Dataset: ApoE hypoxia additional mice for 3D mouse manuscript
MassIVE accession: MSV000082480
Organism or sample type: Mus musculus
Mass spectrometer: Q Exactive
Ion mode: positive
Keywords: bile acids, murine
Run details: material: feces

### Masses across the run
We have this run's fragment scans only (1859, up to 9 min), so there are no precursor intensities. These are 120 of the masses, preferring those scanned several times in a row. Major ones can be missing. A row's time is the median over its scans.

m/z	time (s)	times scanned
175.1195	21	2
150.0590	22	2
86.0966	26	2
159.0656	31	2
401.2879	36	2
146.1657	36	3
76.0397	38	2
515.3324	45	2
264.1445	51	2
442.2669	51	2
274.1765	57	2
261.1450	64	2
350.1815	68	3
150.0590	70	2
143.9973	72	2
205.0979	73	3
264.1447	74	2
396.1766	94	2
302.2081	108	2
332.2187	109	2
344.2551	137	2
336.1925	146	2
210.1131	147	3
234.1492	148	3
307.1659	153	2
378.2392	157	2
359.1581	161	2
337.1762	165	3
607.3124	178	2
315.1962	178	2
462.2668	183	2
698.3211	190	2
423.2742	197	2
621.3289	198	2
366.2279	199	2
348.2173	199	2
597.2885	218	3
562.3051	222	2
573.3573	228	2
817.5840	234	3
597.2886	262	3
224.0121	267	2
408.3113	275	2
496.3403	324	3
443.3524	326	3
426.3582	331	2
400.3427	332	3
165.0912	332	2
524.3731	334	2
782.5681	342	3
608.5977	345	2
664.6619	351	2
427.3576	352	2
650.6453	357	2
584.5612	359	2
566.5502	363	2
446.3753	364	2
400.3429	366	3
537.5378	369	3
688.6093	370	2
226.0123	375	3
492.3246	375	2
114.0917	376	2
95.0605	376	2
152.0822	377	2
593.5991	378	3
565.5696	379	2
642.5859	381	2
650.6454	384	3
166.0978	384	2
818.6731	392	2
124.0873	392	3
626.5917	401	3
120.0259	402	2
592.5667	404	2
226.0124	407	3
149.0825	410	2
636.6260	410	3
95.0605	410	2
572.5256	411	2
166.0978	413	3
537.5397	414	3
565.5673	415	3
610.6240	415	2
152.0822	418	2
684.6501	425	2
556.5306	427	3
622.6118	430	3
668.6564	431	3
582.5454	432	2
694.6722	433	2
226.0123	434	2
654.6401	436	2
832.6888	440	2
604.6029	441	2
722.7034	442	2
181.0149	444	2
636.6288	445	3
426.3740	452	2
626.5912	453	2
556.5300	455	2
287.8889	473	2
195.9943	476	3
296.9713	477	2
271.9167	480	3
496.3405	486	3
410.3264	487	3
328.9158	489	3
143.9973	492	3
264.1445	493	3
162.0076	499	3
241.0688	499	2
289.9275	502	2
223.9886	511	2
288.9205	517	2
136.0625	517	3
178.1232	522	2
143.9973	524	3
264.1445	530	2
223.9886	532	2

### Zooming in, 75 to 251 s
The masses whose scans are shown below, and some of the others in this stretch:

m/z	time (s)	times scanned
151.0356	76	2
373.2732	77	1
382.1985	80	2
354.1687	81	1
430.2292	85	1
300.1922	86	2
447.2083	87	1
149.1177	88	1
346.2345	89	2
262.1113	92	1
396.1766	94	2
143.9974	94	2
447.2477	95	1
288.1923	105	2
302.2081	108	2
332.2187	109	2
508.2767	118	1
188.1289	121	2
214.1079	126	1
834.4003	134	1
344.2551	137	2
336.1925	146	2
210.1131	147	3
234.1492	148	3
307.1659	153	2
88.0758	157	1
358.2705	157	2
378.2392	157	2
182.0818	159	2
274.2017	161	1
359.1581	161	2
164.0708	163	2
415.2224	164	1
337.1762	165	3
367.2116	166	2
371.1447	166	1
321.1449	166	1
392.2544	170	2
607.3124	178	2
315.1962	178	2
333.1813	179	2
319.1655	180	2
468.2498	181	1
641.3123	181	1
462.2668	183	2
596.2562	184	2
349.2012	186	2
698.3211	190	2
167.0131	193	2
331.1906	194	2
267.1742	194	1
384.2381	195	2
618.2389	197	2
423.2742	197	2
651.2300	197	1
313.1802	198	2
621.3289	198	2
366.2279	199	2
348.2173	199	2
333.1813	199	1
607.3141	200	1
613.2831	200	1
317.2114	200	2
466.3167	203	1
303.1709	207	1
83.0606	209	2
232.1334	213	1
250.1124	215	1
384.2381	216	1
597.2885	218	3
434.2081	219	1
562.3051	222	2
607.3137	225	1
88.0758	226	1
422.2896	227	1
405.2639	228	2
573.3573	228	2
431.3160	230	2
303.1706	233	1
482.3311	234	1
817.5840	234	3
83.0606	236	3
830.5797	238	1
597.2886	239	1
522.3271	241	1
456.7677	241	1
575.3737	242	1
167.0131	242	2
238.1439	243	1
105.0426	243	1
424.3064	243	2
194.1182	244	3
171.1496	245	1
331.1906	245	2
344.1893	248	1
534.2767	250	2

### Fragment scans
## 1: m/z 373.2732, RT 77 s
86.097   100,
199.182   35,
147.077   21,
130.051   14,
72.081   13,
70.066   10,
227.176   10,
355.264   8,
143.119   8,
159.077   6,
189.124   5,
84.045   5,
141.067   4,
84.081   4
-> Small ions: 159.077 C6H11N2O3+, 147.077 C5H11N2O3+, 143.119 C7H15N2O+, 130.051 C5H8NO3+, 86.097 C5H12N+, 72.081 C4H10N+, 70.066 C4H8N+. Commonly read as 86.097 (leucine or isoleucine immonium), though other structures fit. No formula scored well. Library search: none.

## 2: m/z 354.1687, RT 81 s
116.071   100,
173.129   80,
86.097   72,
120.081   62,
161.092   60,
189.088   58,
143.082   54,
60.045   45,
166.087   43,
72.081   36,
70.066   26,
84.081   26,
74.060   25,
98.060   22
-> [M+H]+ of C16H23N3O6; probably Ser-Thr-Phe, CC(O)C(NC(=O)C(N)CO)C(=O)NC(Cc1ccccc1)C(=O)O or a near isomer. Estimated probability 0.72. Class: Polypeptides.
Peak formulas, by exact mass: 189.088 C7H13N2O4+; 173.129 C8H17N2O2+; 166.087 C9H12NO2+; 161.092 C6H13N2O3+; 143.082 C6H11N2O2+; 120.081 C8H10N+; 116.071 C5H10NO2+; 98.060 C5H8NO+; 86.097 C5H12N+; 84.081 C5H10N+; 74.060 C3H8NO+; 72.081 C4H10N+; 70.066 C4H8N+; 60.045 C2H6NO+

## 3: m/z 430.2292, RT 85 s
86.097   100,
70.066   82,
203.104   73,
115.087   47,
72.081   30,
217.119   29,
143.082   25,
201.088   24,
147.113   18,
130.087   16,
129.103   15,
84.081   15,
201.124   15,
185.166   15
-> Small ions: 147.113 C6H15N2O2+, 143.082 C6H11N2O2+, 130.087 C6H12NO2+, 129.103 C6H13N2O+, 115.087 C5H11N2O+, 86.097 C5H12N+, 84.081 C5H10N+, 72.081 C4H10N+, 70.066 C4H8N+. Commonly read as 86.097 (leucine or isoleucine immonium), 84.081 (lysine or pipecolate immonium), 70.066 (proline immonium), though other structures fit. No formula scored well. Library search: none.

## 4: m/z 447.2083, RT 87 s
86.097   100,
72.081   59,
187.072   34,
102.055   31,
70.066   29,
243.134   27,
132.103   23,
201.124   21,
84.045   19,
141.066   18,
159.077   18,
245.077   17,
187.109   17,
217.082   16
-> Small ions: 159.077 C6H11N2O3+, 141.066 C6H9N2O2+, 132.103 C6H14NO2+, 102.055 C4H8NO2+, 86.097 C5H12N+, 84.045 C4H6NO+, 72.081 C4H10N+, 70.066 C4H8N+. Commonly read as 86.097 (leucine or isoleucine immonium), 84.045 (glutamate or glutamine fragment), 70.066 (proline immonium), though other structures fit. No formula scored well. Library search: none.

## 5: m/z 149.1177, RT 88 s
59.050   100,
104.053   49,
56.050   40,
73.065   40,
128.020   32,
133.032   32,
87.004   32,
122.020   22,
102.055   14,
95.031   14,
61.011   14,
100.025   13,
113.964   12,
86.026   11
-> Ion formula probably C7H17O3+. Much of the strong signal is not assigned to this ion.

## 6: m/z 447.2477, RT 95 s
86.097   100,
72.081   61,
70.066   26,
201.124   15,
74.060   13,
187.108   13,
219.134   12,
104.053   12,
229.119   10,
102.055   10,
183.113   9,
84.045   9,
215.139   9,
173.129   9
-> C19H35N4O8+; most likely C19H34N4O8 as [M+H]+. No structure assigned. Estimated probability 0.84.
Peak formulas, by exact mass: 229.119 C10H17N2O4+; 219.134 C9H19N2O4+; 215.139 C10H19N2O3+; 201.124 C9H17N2O3+; 187.108 C8H15N2O3+; 183.113 C9H15N2O2+; 173.129 C8H17N2O2+; 102.055 C4H8NO2+; 86.097 C5H12N+; 84.045 C4H6NO+; 74.060 C3H8NO+; 72.081 C4H10N+; 70.066 C4H8N+

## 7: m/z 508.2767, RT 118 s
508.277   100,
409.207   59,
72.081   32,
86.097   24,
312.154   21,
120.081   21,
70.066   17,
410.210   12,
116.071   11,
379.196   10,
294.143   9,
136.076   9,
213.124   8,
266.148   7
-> C22H39N5NaO7+; most likely C22H39N5O7 as [M+Na]+. No structure assigned. This ion alone may not settle the call. Estimated probability 0.77.
Peak formulas, by exact mass: 508.277 C22H39N5NaO7+ (precursor); 409.207 C17H30N4NaO6+ loss of C5H9NO; 379.196 C16H28N4NaO5+; 312.154 C12H23N3NaO5+; 266.148 C11H21N3NaO3+; 213.124 C10H17N2O3+; 136.076 C8H10NO+; 120.081 C8H10N+; 116.071 C5H10NO2+; 86.097 C5H12N+; 72.081 C4H10N+; 70.066 C4H8N+

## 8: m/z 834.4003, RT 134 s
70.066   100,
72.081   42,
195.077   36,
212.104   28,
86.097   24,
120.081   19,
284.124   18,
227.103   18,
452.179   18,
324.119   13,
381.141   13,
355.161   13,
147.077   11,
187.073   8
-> Small ions: 147.077 C5H11N2O3+, 120.081 C8H10N+, 86.097 C5H12N+, 72.081 C4H10N+, 70.066 C4H8N+. Commonly read as 120.081 (phenylalanine immonium), 86.097 (leucine or isoleucine immonium), 70.066 (proline immonium), though other structures fit. No formula scored well. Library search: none.

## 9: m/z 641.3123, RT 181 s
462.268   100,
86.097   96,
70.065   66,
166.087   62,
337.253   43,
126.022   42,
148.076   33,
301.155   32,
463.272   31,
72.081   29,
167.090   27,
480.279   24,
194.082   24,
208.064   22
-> Small ions: 86.097 C5H12N+, 72.081 C4H10N+, 70.065 C4H8N+. Commonly read as 86.097 (leucine or isoleucine immonium), 70.065 (proline immonium), though other structures fit. No formula scored well. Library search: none.

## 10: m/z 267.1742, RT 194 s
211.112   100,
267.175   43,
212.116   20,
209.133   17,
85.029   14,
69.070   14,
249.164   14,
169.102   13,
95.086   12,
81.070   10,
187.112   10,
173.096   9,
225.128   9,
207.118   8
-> Ion formula probably C19H23O+. Estimated probability 0.88.
Peak formulas, by exact mass: 267.175 C19H23O+ (precursor); 249.164 C19H21+ loss of H2O; 225.128 C16H17O+ loss of C3H6; 211.112 C15H15O+ loss of C4H8; 209.133 C16H17+ loss of C3H6O; 207.118 C16H15+ loss of C3H8O; 187.112 C13H15O+ loss of C6H8; 173.096 C12H13O+ loss of C7H10; 169.102 C13H13+ loss of C6H10O; 95.086 C7H11+; 81.070 C6H9+; 69.070 C5H9+

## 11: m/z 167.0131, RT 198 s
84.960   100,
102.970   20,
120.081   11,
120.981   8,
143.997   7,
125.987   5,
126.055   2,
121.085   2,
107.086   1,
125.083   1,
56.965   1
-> Probably not a sample metabolite as such: calcium adduct ion, CaC5H7N2O2+. Estimated probability 0.86.

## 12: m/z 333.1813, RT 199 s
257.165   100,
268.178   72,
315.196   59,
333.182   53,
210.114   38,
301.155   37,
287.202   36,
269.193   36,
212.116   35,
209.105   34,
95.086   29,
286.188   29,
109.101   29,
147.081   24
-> Ion formula probably C18H25N2O4+. A better scan would help confirm this. Estimated probability 0.75.
Peak formulas, by exact mass: 333.182 C18H25N2O4+ (precursor); 301.155 C17H21N2O3+ loss of CH4O; 257.165 C16H21N2O+ loss of C2H4O3; 212.116 C10H16N2O3+•; 210.114 C11H16NO3+; 209.105 C11H15NO3+•; 147.081 C10H11O+; 109.101 C8H13+; 95.086 C7H11+

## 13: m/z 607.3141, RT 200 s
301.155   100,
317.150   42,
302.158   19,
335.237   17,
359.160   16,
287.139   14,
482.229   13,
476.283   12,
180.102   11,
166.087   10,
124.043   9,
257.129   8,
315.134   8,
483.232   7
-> Ion formula probably C33H43N4O7+. Estimated probability 0.76. Class: Tetrapyrroles and derivatives.
Peak formulas, by exact mass: 482.229 C26H32N3O6+; 359.160 C19H23N2O5+; 335.237 C24H31O+; 317.150 C17H21N2O4+; 315.134 C17H19N2O4+; 301.155 C17H21N2O3+; 287.139 C16H19N2O3+; 257.129 C15H17N2O2+; 180.102 C10H14NO2+; 166.087 C9H12NO2+

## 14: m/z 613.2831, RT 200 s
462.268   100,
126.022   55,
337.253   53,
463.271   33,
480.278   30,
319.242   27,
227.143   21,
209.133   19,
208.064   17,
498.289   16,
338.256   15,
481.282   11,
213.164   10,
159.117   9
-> Tentatively 3-Sulfocholyltaurine, CC(CCC(=O)NCCS(=O)(=O)O)C1CCC2C3C(O)CC4CC(OS(=O)(=O)O)CCC4(C)C3CC(O)C12C or a related isomer (C26H45NO10S2, [M+NH4]+). Estimated probability 0.52. Class: Steroids and steroid derivatives.
Peak formulas, by exact mass: 227.143 C16H19O+; 213.164 C16H21+; 208.064 C7H14NO4S+; 159.117 C12H15+; 126.022 C2H8NO3S+
Possible structures for C26H45NO10S2 [M+NH4]+ (probability): 3-Sulfocholyltaurine, CC(CCC(=O)NCCS(=O)(=O)O)C1CCC2C3C(O)CC4CC(OS(=O)(=O)O)CCC4(C)C3CC(O)C12C 28%; CC(CCC(=O)NCCS(=O)(=O)O)C1CCC2C3C(OS(=O)(=O)O)CC4CC(O)CCC4(C)C3CC(O)C12C 14%; CC(CCC(=O)NCCS(=O)(=O)O)C1CCC2C3C(O)CC4CC(O)CCC4(C)C3CC(OS(=O)(=O)O)C12C (in silico) 3%; not listed 55%

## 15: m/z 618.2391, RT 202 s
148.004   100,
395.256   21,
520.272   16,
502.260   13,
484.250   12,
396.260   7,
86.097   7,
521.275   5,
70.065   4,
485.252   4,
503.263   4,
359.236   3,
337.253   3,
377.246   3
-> Tentatively 3-Sulfocholyltaurine, CC(CCC(=O)NCCS(=O)(=O)O)C1CCC2C3C(O)CC4CC(OS(=O)(=O)O)CCC4(C)C3CC(O)C12C or a related isomer (C26H45NO10S2, [M+Na]+). Estimated probability 0.52. Class: Steroids and steroid derivatives.
Peak formulas, by exact mass: 520.272 C26H43NNaO6S+ loss of H2O4S; 148.004 C2H7NNaO3S+; 86.097 C5H12N+
Possible structures for C26H45NO10S2 [M+Na]+ (probability): 3-Sulfocholyltaurine, CC(CCC(=O)NCCS(=O)(=O)O)C1CCC2C3C(O)CC4CC(OS(=O)(=O)O)CCC4(C)C3CC(O)C12C 14%; CC(CCC(=O)NCCS(=O)(=O)O)C1CCC2C3C(OS(=O)(=O)O)CC4CC(O)CCC4(C)C3CC(O)C12C 9%; CC(CCC(=O)NCCS(=O)(=O)O)C1CCC2C3C(OS(=O)(=O)O)C(O)C4CC(O)CCC4(C)C3CCC12C 7%; not listed 70%

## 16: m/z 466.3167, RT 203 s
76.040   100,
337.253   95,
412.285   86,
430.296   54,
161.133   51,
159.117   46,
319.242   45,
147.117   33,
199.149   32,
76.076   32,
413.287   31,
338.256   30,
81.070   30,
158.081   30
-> [M+H]+ of C26H43NO6; best candidate, uncertain: glycohyocholic acid, CC(CCC(=O)NCC(=O)O)C1CCC2C3C(O)C(O)C4CC(O)CCC4(C)C3CCC12C. Estimated probability 0.66. Class: Steroids and steroid derivatives.
Peak formulas, by exact mass: 430.296 C26H40NO4+ loss of 2 H2O; 412.285 C26H38NO3+ loss of 3 H2O; 337.253 C24H33O+; 319.242 C24H31+; 199.149 C15H19+; 161.133 C12H17+; 159.117 C12H15+; 158.081 C7H12NO3+; 147.117 C11H15+; 81.070 C6H9+; 76.076 C3H10NO+; 76.040 C2H6NO2+
Possible structures for C26H43NO6 [M+H]+ (probability): glycohyocholic acid, CC(CCC(=O)NCC(=O)O)C1CCC2C3C(O)C(O)C4CC(O)CCC4(C)C3CCC12C 66%; not listed 34%

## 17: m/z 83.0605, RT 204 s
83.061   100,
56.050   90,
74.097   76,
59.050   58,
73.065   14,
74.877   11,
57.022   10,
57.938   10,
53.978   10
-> [M+H]+ of C4H6N2; best candidate, uncertain: Fomepizole, Cc1cn[nH]c1.

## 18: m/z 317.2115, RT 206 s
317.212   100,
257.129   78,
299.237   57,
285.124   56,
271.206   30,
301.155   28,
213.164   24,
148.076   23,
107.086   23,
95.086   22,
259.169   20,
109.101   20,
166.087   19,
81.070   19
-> Ion formula probably C20H29O3+. Estimated probability 0.70.
Peak formulas, by exact mass: 317.212 C20H29O3+ (precursor); 271.206 C19H27O+ loss of CH2O2; 259.169 C17H23O2+ loss of C3H6O; 213.164 C16H21+; 109.101 C8H13+; 107.086 C8H11+; 95.086 C7H11+; 81.070 C6H9+

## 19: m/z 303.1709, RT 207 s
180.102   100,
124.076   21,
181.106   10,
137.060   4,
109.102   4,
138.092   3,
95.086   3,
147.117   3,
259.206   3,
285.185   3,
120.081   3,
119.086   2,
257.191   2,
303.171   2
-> Ion formula probably C17H23N2O3+. Estimated probability 0.53.
Peak formulas, by exact mass: 303.171 C17H23N2O3+ (precursor); 180.102 C10H14NO2+; 137.060 C8H9O2+; 124.076 C7H10NO+

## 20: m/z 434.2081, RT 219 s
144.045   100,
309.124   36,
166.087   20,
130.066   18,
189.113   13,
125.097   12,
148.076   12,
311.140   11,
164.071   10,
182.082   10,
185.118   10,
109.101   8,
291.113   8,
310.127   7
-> Tentative formulas, best first: C25H28N3O4+ 0.68. Top candidate: [M+H]+ of C25H27N3O4. Assuming C25H28N3O4+: fragments: 311.140 C18H19N2O3+, 309.124 C18H17N2O3+, 291.113 C18H15N2O2+, 189.113 C9H17O4+, 185.118 C10H17O3+, 182.082 C9H12NO3+, 166.087 C9H12NO2+, 164.071 C9H10NO2+, 148.076 C9H10NO+, 144.045 C9H6NO+, 130.066 C9H8N+, 125.097 C8H13O+, 109.101 C8H13+. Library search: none.

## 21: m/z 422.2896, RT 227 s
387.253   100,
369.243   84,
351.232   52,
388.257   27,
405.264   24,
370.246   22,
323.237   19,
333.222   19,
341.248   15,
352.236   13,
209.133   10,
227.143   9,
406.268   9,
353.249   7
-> Tentatively 3a-7,12-diketo-cholanic-acid, CC(CCC(=O)O)C1CCC2C3C(=O)CC4CC(O)CCC4(C)C3CC(=O)C12C or a related isomer (C24H36O5, [M+NH4]+). Estimated probability 0.66. Class: Steroids and steroid derivatives.
Peak formulas, by exact mass: 405.264 C24H37O5+ loss of NH3; 387.253 C24H35O4+ loss of H2O + NH3; 369.243 C24H33O3+ loss of 2 H2O + NH3; 351.232 C24H31O2+; 341.248 C23H33O2+; 333.222 C24H29O+; 323.237 C23H31O+; 227.143 C16H19O+; 209.133 C16H17+
Possible structures for C24H36O5 [M+NH4]+ (probability): 3a-7,12-diketo-cholanic-acid, CC(CCC(=O)O)C1CCC2C3C(=O)CC4CC(O)CCC4(C)C3CC(=O)C12C 34%; 3alpha-Hydroxy-1,7-dioxo-5beta-cholan-24-oic Acid, CC(CCC(=O)O)C1CCC2C3C(=O)CC4CC(O)CC(=O)C4(C)C3CCC12C 5%; CC(CCC(=O)O)C1CCC2C3CC(=O)C4CC(=O)CCC4(C)C3CC(O)C12C 3%; not listed 58%

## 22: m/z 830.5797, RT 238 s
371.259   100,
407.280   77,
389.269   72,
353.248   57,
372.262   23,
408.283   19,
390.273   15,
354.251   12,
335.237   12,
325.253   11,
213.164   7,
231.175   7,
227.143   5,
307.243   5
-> Tentatively 3-alpha-7-beta-12-keto, CC(CCC(=O)O)C1CCC2C3C(O)CC4CC(O)CCC4(C)C3CC(=O)C12C or a related isomer (C24H38O5, [2M+NH4]+). This ion alone may not settle the call. Estimated probability 0.54.
Peak formulas, by exact mass: 407.280 C24H39O5+; 389.269 C24H37O4+; 371.259 C24H35O3+; 353.248 C24H33O2+; 335.237 C24H31O+; 325.253 C23H33O+; 307.243 C23H31+; 231.175 C16H23O+; 227.143 C16H19O+; 213.164 C16H21+

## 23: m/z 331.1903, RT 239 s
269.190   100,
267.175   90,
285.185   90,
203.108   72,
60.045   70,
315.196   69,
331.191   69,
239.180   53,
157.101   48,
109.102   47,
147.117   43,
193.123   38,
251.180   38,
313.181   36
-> C20H27O4+; most likely C20H26O4 as [M+H]+. No structure assigned. Estimated probability 0.87. Class: Prenol lipids.
Peak formulas, by exact mass: 331.191 C20H27O4+ (precursor); 313.181 C20H25O3+ loss of H2O; 285.185 C19H25O2+ loss of CH2O2; 269.190 C19H25O+ loss of CH2O3; 267.175 C19H23O+ loss of CH2O2 + H2O; 251.180 C19H23+ loss of CH4O4; 239.180 C18H23+ loss of C2H4O4; 203.108 C13H15O2+; 193.123 C12H17O2+; 157.101 C12H13+; 147.117 C11H15+; 109.102 C8H13+
Possible structures for C20H26O4 [M+H]+ (probability): CC(C(=O)O)c1ccc2c(c1)CCC1C(C)(C(=O)O)CCCC21C 11%; 15-Hydroxy-7-oxodehydroabietic acid, CC(C)(O)c1ccc2c(c1)C(=O)CC1C(C)(C(=O)O)CCCC21C 6%; not listed 83%

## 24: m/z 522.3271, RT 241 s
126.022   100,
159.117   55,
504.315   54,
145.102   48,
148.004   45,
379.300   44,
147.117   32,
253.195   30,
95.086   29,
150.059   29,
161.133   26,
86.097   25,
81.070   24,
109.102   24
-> Ion formula probably C29H48NO5S+. Estimated probability 0.84. Class: Steroids and steroid derivatives. A better scan would help confirm this.
Peak formulas, by exact mass: 504.315 C29H46NO4S+ loss of H2O; 379.300 C27H39O+; 253.195 C19H25+; 161.133 C12H17+; 159.117 C12H15+; 150.059 C5H12NO2S+; 147.117 C11H15+; 145.102 C11H13+; 126.022 C2H8NO3S+; 109.102 C8H13+; 95.086 C7H11+; 86.097 C5H12N+; 81.070 C6H9+

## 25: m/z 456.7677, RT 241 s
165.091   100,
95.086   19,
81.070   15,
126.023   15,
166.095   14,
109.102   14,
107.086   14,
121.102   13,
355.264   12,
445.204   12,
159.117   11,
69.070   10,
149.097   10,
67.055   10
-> Small ions: 159.117 C12H15+, 149.097 C10H13O+, 121.102 C9H13+, 109.102 C8H13+, 107.086 C8H11+, 95.086 C7H11+, 81.070 C6H9+, 69.070 C5H9+, 67.055 C5H7+. No formula scored well. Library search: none.

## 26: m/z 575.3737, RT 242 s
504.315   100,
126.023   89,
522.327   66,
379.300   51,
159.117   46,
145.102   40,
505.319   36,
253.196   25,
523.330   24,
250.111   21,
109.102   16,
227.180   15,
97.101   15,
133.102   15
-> Tentatively CC(CCCC(C)C1CCC2C3C(O)CC4CC(O)CCC4(C)C3CC(O)C12C)C(=O)NCCS(=O)(=O)O or a related isomer (C29H51NO7S, [M+NH4]+). Estimated probability 0.52. Class: Steroids and steroid derivatives.
Peak formulas, by exact mass: 522.327 C29H48NO5S+ loss of 2 H2O + NH3; 504.315 C29H46NO4S+; 253.196 C19H25+; 250.111 C10H20NO4S+; 227.180 C17H23+; 159.117 C12H15+; 145.102 C11H13+; 133.102 C10H13+; 126.023 C2H8NO3S+; 109.102 C8H13+; 97.101 C7H13+
Possible structures for C29H51NO7S [M+NH4]+ (probability): CC(CCCC(C)C1CCC2C3C(O)CC4CC(O)CCC4(C)C3CC(O)C12C)C(=O)NCCS(=O)(=O)O 27%; CC(CCCC(C)C1CCC2C3C(O)CC4CC(O)CC(O)C4(C)C3CCC12C)C(=O)NCCS(=O)(=O)O 3%; not listed 70%

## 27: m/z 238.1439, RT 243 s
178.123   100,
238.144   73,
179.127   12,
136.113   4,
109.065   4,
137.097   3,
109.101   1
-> C13H20NO3+; most likely C13H19NO3 as [M+H]+. No structure assigned. Estimated probability 0.77.
Peak formulas, by exact mass: 238.144 C13H20NO3+ (precursor); 178.123 C11H16NO+ loss of C2H4O2

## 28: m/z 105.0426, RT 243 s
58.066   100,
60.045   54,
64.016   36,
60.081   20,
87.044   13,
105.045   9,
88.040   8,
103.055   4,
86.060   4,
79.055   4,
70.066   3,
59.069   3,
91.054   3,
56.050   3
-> The ion is C4H6N2Na+. This ion alone may not settle the call.

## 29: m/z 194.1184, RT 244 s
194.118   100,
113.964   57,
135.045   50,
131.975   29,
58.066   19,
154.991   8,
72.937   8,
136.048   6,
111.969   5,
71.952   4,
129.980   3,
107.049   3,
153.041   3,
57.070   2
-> C11H16NO2+; most likely C11H15NO2 as [M+H]+. No structure assigned.

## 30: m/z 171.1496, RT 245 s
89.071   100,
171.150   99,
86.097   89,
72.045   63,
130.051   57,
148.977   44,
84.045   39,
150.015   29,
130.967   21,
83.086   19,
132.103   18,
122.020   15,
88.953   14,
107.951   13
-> C9H19N2O+; most likely C9H18N2O as [M+H]+. No structure assigned. A better scan would help confirm this. Estimated probability 0.80.
Peak formulas, by exact mass: 171.150 C9H19N2O+ (precursor); 89.071 C3H9N2O+ loss of C6H10; 86.097 C5H12N+ loss of C4H7NO; 84.045 C4H6NO+ loss of C5H13N; 83.086 C6H11+ loss of C3H8N2O; 72.045 C3H6NO+ loss of C6H13N

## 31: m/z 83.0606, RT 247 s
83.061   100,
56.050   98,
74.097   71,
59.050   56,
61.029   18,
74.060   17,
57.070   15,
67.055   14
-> [M+H]+ of C4H6N2; best candidate, uncertain: Fomepizole, Cc1cn[nH]c1.

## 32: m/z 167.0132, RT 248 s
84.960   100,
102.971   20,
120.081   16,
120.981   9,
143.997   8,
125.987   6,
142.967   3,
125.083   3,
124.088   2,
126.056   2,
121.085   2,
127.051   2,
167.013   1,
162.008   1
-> Probably not a sample metabolite as such: calcium adduct ion, CaC5H7N2O2+. Estimated probability 0.86.

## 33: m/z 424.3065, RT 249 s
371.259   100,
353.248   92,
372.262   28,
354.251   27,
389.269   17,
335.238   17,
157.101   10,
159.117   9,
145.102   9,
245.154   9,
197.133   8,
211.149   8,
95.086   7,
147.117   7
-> Appears at about the same time as scan 22, and together they fit one molecule, C24H38O5, as [2M+NH4]+ there and [M+NH4]+ here. Going by this scan only: Formula C24H38O5, ion [M+NH4]+. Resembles 3-Dehydrocholic acid (CC(CCC(=O)O)C1CCC2C3C(O)CC4CC(=O)CCC4(C)C3CC(O)C12C) but not peak for peak; possibly an isomer. (Lipids and lipid-like molecules / Steroids and steroid derivatives).
Peak formulas, by exact mass: 371.259 C24H35O3+ loss of 2 H2O + NH3; 353.248 C24H33O2+; 335.238 C24H31O+; 211.149 C16H19+; 197.133 C15H17+; 159.117 C12H15+; 157.101 C12H13+; 147.117 C11H15+; 145.102 C11H13+; 95.086 C7H11+

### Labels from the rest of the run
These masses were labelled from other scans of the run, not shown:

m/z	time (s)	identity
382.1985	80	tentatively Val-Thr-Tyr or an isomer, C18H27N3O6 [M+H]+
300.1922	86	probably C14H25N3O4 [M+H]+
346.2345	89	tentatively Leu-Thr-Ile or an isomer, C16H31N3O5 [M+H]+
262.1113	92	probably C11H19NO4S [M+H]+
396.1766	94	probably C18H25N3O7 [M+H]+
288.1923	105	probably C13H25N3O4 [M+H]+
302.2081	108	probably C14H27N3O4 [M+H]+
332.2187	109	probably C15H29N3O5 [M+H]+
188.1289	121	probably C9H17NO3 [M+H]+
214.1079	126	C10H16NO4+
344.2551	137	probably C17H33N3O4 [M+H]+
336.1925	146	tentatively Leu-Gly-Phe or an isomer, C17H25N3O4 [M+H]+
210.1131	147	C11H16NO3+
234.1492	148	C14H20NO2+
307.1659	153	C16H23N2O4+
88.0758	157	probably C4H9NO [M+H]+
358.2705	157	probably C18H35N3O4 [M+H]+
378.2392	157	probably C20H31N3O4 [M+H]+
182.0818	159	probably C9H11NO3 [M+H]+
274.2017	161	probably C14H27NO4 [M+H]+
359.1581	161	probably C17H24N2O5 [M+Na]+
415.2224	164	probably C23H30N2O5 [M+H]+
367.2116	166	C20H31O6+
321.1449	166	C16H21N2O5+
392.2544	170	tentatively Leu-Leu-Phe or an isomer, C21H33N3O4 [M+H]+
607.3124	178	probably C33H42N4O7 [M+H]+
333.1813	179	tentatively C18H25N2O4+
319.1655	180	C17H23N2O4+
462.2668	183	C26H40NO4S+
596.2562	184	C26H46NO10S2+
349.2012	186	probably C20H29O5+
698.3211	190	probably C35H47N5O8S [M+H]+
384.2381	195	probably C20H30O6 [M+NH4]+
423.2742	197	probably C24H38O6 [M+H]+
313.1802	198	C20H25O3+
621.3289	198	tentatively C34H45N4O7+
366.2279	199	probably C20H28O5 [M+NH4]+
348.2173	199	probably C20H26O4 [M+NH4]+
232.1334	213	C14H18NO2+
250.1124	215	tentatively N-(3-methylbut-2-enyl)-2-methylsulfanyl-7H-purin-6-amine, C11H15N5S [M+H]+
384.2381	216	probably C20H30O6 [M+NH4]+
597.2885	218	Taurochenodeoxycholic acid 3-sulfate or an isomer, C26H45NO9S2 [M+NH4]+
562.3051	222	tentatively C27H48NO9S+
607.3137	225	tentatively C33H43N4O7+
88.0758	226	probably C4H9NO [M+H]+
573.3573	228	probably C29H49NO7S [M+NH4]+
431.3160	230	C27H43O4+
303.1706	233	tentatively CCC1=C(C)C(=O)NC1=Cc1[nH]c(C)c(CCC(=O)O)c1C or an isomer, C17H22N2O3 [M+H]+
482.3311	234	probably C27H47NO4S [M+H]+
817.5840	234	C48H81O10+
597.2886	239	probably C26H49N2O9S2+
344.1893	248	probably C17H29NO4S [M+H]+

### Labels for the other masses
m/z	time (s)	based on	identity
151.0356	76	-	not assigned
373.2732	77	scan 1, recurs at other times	not assigned (perhaps background, or a peak's tail)
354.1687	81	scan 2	likely Ser-Thr-Phe or an isomer, C16H23N3O6 [M+H]+
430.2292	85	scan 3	not assigned
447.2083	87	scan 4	not assigned
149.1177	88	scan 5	tentatively C7H17O3+ (the spectrum may be mixed)
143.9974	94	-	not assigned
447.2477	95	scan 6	probably C19H34N4O8 [M+H]+
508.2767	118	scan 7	probably C22H39N5O7 [M+Na]+
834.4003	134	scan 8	not assigned
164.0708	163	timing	probably [M+H-H2O]+ of the molecule that gives 182.0818 (C9H11NO3)
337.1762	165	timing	probably [M+H]+ of the molecule that gives 359.1581 (C17H24N2O5)
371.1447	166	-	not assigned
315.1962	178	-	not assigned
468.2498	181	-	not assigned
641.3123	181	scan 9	not assigned
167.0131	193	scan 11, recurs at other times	probably a calcium adduct ion (perhaps background, or a peak's tail)
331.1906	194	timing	probably [M+H-2H2O]+ of the molecule that gives 384.2381 (C20H30O6)
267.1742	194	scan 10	tentatively C19H23O+
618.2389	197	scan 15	tentatively 3-Sulfocholyltaurine or an isomer, C26H45NO10S2 [M+Na]+
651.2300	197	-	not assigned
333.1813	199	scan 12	tentatively C18H25N2O4+
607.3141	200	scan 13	tentatively C33H43N4O7+
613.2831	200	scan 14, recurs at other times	tentatively 3-Sulfocholyltaurine or an isomer, C26H45NO10S2 [M+NH4]+ (perhaps background, or a peak's tail)
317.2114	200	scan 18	tentatively C20H29O3+
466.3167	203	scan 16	tentatively glycohyocholic acid, C26H43NO6 [M+H]+
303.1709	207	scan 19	tentatively C17H23N2O3+
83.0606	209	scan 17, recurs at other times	tentatively Fomepizole, C4H6N2 [M+H]+ (perhaps background, or a peak's tail)
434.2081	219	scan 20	not assigned
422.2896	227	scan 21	tentatively 3a-7,12-diketo-cholanic-acid or an isomer, C24H36O5 [M+NH4]+
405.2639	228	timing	probably [M+H]+ of the molecule that gives 422.2896 (tentatively 3a-7,12-diketo-cholanic-acid or an isomer)
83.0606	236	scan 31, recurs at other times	tentatively Fomepizole, C4H6N2 [M+H]+ (perhaps background, or a peak's tail)
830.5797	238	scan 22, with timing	tentatively 3-alpha-7-beta-12-keto or an isomer, C24H38O5 [2M+NH4]+, though it may just be [2M+NH4]+ of the molecule that gives 424.3064 (tentatively 3-Dehydrocholic acid or an isomer)
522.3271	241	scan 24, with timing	probably [M+H-2H2O]+ of the molecule that gives 575.3737 (C29H51NO7S)
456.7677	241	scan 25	not assigned
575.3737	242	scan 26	tentatively CC(CCCC(C)C1CCC2C3C(O)CC4CC(O)CCC4(C)C3CC(O)C12C)C(=O)NCCS(=O)(=O)O or an isomer, C29H51NO7S [M+NH4]+
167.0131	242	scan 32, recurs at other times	probably a calcium adduct ion (perhaps background, or a peak's tail)
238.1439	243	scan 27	probably C13H19NO3 [M+H]+
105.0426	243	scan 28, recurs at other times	probably C4H6N2Na+ (perhaps background, or a peak's tail)
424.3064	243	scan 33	tentatively 3-Dehydrocholic acid or an isomer, C24H38O5 [M+NH4]+
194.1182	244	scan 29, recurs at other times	probably C11H15NO2 [M+H]+ (perhaps background, or a peak's tail)
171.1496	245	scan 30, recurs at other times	probably C9H18N2O [M+H]+ (perhaps background, or a peak's tail)
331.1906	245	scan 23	probably C20H26O4 [M+H]+
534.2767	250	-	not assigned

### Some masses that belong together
- At 159 s, 2 masses probably come from one molecule, C9H11NO3: 182.0818 [M+H]+ and 164.0708 [M+H-H2O]+.
- At 161 s, 2 masses probably come from one molecule, C17H24N2O5: 359.1581 [M+Na]+ and 337.1762 [M+H]+.
- At 195 s, 2 masses probably come from one molecule, C20H30O6: 384.2381 [M+NH4]+ and 331.1906 [M+H-2H2O]+.
- At 227 s, 2 masses probably come from one molecule, tentatively 3a-7,12-diketo-cholanic-acid or an isomer (C24H36O5): 422.2896 [M+NH4]+ and 405.2639 [M+H]+.
- At 242 s, 2 masses probably come from one molecule, tentatively CC(CCCC(C)C1CCC2C3C(O)CC4CC(O)CCC4(C)C3CC(O)C12C)C(=O)NCCS(=O)(=O)O or an isomer (C29H51NO7S): 575.3737 [M+NH4]+ and 522.3271 [M+H-2H2O]+.